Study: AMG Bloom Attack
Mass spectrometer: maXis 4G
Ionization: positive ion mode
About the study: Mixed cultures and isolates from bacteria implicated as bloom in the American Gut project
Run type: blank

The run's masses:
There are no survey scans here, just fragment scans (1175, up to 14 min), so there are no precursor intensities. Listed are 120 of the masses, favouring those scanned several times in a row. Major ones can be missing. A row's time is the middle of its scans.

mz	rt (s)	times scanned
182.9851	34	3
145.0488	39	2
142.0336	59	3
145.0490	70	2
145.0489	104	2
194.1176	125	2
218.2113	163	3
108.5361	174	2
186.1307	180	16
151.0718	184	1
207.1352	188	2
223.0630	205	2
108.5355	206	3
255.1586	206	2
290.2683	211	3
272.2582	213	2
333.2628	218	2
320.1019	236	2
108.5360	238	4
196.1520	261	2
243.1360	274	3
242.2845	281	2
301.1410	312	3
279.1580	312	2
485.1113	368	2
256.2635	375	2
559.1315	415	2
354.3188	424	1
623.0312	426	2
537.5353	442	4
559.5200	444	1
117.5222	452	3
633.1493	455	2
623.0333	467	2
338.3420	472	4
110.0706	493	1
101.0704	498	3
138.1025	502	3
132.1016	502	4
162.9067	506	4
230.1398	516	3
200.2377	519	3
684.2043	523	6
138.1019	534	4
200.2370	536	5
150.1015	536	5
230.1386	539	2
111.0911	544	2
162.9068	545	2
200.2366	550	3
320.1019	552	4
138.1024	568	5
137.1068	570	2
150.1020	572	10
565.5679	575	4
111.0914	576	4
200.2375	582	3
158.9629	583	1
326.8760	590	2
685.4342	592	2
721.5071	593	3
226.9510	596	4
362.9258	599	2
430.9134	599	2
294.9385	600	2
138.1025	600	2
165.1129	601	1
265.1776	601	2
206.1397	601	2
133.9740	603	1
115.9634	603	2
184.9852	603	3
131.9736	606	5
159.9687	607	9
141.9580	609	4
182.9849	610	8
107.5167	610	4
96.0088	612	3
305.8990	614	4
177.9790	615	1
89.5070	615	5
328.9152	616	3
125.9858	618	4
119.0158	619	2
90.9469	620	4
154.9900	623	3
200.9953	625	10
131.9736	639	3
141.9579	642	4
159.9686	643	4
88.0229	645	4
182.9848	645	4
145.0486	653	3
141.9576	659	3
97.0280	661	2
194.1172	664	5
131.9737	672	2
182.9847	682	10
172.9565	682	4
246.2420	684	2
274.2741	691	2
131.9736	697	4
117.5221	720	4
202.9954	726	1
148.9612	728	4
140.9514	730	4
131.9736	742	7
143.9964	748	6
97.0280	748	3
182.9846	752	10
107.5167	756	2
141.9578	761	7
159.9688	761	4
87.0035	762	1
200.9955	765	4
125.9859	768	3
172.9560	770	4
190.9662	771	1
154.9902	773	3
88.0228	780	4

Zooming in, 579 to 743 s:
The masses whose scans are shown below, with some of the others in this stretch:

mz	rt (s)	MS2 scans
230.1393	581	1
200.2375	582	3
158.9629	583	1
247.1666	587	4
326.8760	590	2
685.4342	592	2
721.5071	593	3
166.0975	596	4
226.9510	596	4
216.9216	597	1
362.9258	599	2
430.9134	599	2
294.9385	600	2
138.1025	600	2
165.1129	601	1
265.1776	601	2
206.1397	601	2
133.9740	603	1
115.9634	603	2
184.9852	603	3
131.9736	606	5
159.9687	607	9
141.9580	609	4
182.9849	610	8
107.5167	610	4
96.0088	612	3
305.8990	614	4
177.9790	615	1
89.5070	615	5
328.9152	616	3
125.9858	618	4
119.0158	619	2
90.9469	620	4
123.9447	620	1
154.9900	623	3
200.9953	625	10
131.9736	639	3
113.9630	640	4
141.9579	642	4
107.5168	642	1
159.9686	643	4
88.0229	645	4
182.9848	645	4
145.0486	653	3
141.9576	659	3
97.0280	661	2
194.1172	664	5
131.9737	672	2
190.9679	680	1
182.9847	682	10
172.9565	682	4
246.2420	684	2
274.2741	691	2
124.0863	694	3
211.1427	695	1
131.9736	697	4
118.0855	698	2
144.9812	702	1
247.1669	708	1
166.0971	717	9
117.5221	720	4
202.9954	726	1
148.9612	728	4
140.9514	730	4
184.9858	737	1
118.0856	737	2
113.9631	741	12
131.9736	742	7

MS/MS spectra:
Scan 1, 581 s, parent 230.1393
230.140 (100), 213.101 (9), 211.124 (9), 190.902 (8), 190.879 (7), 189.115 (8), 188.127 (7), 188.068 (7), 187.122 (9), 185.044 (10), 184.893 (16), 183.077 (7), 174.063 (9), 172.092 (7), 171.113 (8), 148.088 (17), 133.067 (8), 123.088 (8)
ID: Ion formula probably C12H16N5+. Another ion of the same compound would help confirm this.

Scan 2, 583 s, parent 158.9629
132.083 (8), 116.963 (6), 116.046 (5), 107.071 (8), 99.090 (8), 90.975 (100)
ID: Likely salt cluster ion. A better scan would help confirm this.

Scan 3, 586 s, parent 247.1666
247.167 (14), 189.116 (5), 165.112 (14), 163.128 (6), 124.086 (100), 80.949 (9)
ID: Ion formula C12H19N6+; adduct and structure open.
Peak formulas, by exact mass:
  124.086 C6H10N3+
  165.112 C8H13N4+
  247.167 C12H19N6+ precursor

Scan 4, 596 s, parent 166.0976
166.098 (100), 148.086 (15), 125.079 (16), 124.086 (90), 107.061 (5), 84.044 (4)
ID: C8H12N3O+; most likely C8H11N3O as [M+H]+. No structure assigned.
Chance of each structure for C8H11N3O [M+H]+:
  N-(2,4-diaminophenyl)acetamide, CC(=O)Nc1ccc(N)cc1N: 6%
  CC(=O)Nc1ccc(C)c(N)n1 (in silico): 5%
  CC(=O)Nc1nc(N)ccc1C (in silico): 4%
  CC(=O)Nc1cc(C)cc(N)n1 (in silico): 4%
  none of these: 81%
Peak formulas, by exact mass:
  84.044 C4H6NO+
  107.061 C6H7N2+
  124.086 C6H10N3+
  148.086 C8H10N3+
  166.098 C8H12N3O+ precursor

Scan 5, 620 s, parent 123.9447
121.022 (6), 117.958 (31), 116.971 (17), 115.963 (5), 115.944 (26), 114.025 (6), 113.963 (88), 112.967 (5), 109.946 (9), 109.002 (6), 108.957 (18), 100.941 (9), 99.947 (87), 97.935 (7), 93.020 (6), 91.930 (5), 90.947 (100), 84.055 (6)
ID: Likely inorganic or metal-containing ion.

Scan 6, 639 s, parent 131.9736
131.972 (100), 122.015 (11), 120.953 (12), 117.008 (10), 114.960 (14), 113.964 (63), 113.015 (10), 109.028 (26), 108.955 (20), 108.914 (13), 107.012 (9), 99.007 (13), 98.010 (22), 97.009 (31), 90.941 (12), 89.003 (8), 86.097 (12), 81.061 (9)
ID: Likely inorganic or metal-containing ion. A better scan would help confirm this.

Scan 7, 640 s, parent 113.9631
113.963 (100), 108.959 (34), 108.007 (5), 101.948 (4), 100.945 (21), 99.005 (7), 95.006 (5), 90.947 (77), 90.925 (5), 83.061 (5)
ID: Likely inorganic or metal-containing ion.

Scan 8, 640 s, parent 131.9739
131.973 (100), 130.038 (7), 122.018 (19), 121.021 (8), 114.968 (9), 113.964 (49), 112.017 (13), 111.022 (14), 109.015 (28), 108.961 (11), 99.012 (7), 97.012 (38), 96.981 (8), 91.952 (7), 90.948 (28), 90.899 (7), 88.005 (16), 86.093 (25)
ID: Likely inorganic or metal-containing ion. A better scan would help confirm this.

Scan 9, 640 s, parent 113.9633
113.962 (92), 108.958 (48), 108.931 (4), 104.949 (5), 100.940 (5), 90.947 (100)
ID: Likely inorganic or metal-containing ion.

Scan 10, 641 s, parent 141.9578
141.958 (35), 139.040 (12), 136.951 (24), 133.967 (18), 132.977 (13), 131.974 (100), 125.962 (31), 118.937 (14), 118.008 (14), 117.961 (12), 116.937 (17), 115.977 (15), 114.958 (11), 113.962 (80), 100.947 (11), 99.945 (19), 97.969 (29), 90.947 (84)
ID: Likely inorganic or metal-containing ion.

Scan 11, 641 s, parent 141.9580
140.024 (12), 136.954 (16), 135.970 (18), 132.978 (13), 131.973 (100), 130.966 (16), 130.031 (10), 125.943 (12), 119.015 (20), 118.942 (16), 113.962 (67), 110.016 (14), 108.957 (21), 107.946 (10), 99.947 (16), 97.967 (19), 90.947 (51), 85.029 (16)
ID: Likely inorganic or metal-containing ion. A better scan would help confirm this.

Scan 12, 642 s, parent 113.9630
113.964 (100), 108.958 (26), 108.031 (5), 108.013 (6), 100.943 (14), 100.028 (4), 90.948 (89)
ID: Likely iron adduct ion: FeC2H4NO+. A better scan would help confirm this.

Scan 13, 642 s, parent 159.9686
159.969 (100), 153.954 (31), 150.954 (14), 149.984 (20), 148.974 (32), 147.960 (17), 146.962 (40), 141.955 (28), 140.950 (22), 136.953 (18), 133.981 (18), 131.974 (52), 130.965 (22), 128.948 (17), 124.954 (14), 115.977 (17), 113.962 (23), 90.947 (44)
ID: Likely inorganic or metal-containing ion. A better scan would help confirm this.

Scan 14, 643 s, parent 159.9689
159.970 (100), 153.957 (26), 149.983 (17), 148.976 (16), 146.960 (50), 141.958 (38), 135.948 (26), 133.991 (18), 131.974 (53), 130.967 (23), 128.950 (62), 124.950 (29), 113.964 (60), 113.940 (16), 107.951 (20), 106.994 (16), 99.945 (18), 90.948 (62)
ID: Likely inorganic or metal-containing ion. A better scan would help confirm this.

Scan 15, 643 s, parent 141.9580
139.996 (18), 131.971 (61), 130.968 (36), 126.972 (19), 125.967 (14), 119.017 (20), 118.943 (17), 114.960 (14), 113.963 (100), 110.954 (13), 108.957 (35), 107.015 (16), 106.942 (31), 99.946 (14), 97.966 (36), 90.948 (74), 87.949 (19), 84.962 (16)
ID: Likely inorganic or metal-containing ion.

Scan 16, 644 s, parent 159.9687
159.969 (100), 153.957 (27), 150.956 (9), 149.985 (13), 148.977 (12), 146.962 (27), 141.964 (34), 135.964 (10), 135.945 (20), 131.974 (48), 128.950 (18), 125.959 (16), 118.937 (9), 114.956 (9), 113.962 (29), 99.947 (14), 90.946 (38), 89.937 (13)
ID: Likely inorganic or metal-containing ion. A better scan would help confirm this.

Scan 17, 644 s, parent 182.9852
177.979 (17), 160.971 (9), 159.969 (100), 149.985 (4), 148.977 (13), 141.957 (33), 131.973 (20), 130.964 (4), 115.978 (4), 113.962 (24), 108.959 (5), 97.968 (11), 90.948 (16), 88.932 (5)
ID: Likely inorganic or metal-containing ion.

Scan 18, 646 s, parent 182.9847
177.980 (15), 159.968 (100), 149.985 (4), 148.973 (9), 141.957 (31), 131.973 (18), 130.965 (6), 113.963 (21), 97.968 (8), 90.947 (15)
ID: Likely inorganic or metal-containing ion.

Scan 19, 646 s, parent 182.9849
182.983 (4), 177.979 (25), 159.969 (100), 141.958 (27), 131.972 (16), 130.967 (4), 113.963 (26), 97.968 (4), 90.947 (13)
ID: Likely inorganic or metal-containing ion.

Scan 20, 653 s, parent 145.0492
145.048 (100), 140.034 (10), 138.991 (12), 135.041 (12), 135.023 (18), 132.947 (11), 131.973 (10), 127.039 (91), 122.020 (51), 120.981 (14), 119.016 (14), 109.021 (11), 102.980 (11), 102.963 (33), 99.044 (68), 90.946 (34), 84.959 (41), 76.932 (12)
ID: Ion formula C6H9O4+; adduct and structure open. Much of the strong signal is not assigned to this ion.

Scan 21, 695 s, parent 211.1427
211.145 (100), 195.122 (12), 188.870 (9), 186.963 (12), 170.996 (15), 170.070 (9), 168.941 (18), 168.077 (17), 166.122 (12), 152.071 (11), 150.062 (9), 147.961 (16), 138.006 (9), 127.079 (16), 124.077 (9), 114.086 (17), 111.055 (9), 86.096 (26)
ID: Ion formula C11H19N2O2+; adduct and structure open. A better scan would help confirm this.

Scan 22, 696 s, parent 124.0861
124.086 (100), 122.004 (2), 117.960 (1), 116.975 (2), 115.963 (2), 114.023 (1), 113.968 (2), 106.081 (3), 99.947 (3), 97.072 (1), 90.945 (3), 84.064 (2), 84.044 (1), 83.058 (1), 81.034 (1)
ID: Ion formula probably C6H10N3+. A better scan would help confirm this.

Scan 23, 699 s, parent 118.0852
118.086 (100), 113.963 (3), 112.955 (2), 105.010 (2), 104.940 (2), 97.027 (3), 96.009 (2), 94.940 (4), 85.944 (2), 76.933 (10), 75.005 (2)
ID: Ion formula probably C5H12NO2+.

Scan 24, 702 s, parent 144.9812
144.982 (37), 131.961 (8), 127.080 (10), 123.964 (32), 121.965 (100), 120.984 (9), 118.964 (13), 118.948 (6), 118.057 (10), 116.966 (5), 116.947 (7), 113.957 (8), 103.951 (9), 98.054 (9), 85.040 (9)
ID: Likely inorganic or metal-containing ion. A better scan would help confirm this.

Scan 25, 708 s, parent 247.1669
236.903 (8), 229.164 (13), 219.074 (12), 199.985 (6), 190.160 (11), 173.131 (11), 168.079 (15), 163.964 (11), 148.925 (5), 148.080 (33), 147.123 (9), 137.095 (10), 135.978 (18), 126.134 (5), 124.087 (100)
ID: Ion formula probably C12H19N6+. A better scan would help confirm this. Much of the strong signal is not assigned to this ion.

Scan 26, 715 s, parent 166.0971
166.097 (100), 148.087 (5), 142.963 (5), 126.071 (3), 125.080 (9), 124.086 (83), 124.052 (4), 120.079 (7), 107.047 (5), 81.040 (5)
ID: Ion formula probably C8H12N3O+.
Peak formulas, by exact mass:
  124.052 C5H6N3O+
  124.086 C6H10N3+
  148.087 C8H10N3+
  166.097 C8H12N3O+ precursor

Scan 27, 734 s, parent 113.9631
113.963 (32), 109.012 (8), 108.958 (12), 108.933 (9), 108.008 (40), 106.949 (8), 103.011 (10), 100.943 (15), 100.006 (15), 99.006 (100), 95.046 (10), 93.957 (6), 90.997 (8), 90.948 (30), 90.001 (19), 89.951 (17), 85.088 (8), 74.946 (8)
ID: Likely iron adduct ion: FeC2H4NO+.

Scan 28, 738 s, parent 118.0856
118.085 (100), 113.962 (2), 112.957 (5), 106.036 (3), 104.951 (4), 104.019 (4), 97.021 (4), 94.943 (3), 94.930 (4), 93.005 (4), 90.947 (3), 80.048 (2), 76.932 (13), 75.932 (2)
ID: Ion formula C5H12NO2+; adduct and structure open. A better scan would help confirm this.

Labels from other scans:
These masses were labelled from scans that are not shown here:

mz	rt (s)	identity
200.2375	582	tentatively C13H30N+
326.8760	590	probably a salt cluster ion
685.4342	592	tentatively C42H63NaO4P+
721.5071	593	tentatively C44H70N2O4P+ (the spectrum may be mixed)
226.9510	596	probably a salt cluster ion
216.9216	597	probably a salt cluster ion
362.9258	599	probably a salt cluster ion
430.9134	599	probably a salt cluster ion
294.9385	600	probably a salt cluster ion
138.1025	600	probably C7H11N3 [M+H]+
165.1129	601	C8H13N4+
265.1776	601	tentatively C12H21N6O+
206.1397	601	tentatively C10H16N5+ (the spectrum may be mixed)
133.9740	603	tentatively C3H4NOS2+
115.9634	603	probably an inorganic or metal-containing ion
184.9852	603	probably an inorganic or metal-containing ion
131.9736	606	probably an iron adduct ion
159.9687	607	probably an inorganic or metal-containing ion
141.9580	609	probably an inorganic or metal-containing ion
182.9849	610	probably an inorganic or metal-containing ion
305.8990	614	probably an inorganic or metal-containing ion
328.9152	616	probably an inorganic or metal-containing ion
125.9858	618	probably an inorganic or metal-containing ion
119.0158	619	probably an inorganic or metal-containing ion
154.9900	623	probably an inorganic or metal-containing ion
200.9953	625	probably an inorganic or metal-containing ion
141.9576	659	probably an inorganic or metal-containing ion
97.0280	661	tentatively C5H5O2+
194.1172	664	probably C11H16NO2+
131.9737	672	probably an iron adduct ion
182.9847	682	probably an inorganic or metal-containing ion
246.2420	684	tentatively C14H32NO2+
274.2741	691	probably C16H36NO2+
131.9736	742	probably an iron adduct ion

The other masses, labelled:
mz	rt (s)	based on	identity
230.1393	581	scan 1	tentatively C12H16N5+
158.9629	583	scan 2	probably a salt cluster ion
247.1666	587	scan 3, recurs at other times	C12H19N6+ (perhaps background, or a peak's tail)
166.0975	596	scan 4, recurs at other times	probably C8H11N3O [M+H]+ (perhaps background, or a peak's tail)
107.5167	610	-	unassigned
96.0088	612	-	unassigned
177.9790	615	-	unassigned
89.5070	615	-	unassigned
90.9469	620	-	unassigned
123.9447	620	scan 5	probably an inorganic or metal-containing ion
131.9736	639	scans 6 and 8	probably an inorganic or metal-containing ion
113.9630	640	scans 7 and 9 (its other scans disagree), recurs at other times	probably an inorganic or metal-containing ion (perhaps background, or a peak's tail)
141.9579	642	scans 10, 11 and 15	probably an inorganic or metal-containing ion
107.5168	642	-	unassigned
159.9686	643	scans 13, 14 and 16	probably an inorganic or metal-containing ion
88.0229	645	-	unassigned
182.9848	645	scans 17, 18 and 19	probably an inorganic or metal-containing ion
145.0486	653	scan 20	probably C6H9O4+ (the spectrum may be mixed)
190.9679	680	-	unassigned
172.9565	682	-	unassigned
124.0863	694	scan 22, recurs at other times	tentatively C6H10N3+ (perhaps background, or a peak's tail)
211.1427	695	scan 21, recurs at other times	probably C11H19N2O2+ (perhaps background, or a peak's tail)
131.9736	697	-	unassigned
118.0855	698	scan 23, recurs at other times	tentatively C5H12NO2+ (perhaps background, or a peak's tail)
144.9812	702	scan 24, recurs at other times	probably an inorganic or metal-containing ion (perhaps background, or a peak's tail)
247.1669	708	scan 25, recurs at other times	tentatively C12H19N6+ (the spectrum may be mixed) (perhaps background, or a peak's tail)
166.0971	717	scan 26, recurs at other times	tentatively C8H12N3O+ (perhaps background, or a peak's tail)
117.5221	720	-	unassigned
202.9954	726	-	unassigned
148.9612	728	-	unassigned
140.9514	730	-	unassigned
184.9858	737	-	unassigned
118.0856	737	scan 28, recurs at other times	probably C5H12NO2+ (perhaps background, or a peak's tail)
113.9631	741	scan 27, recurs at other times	probably an iron adduct ion (perhaps background, or a peak's tail)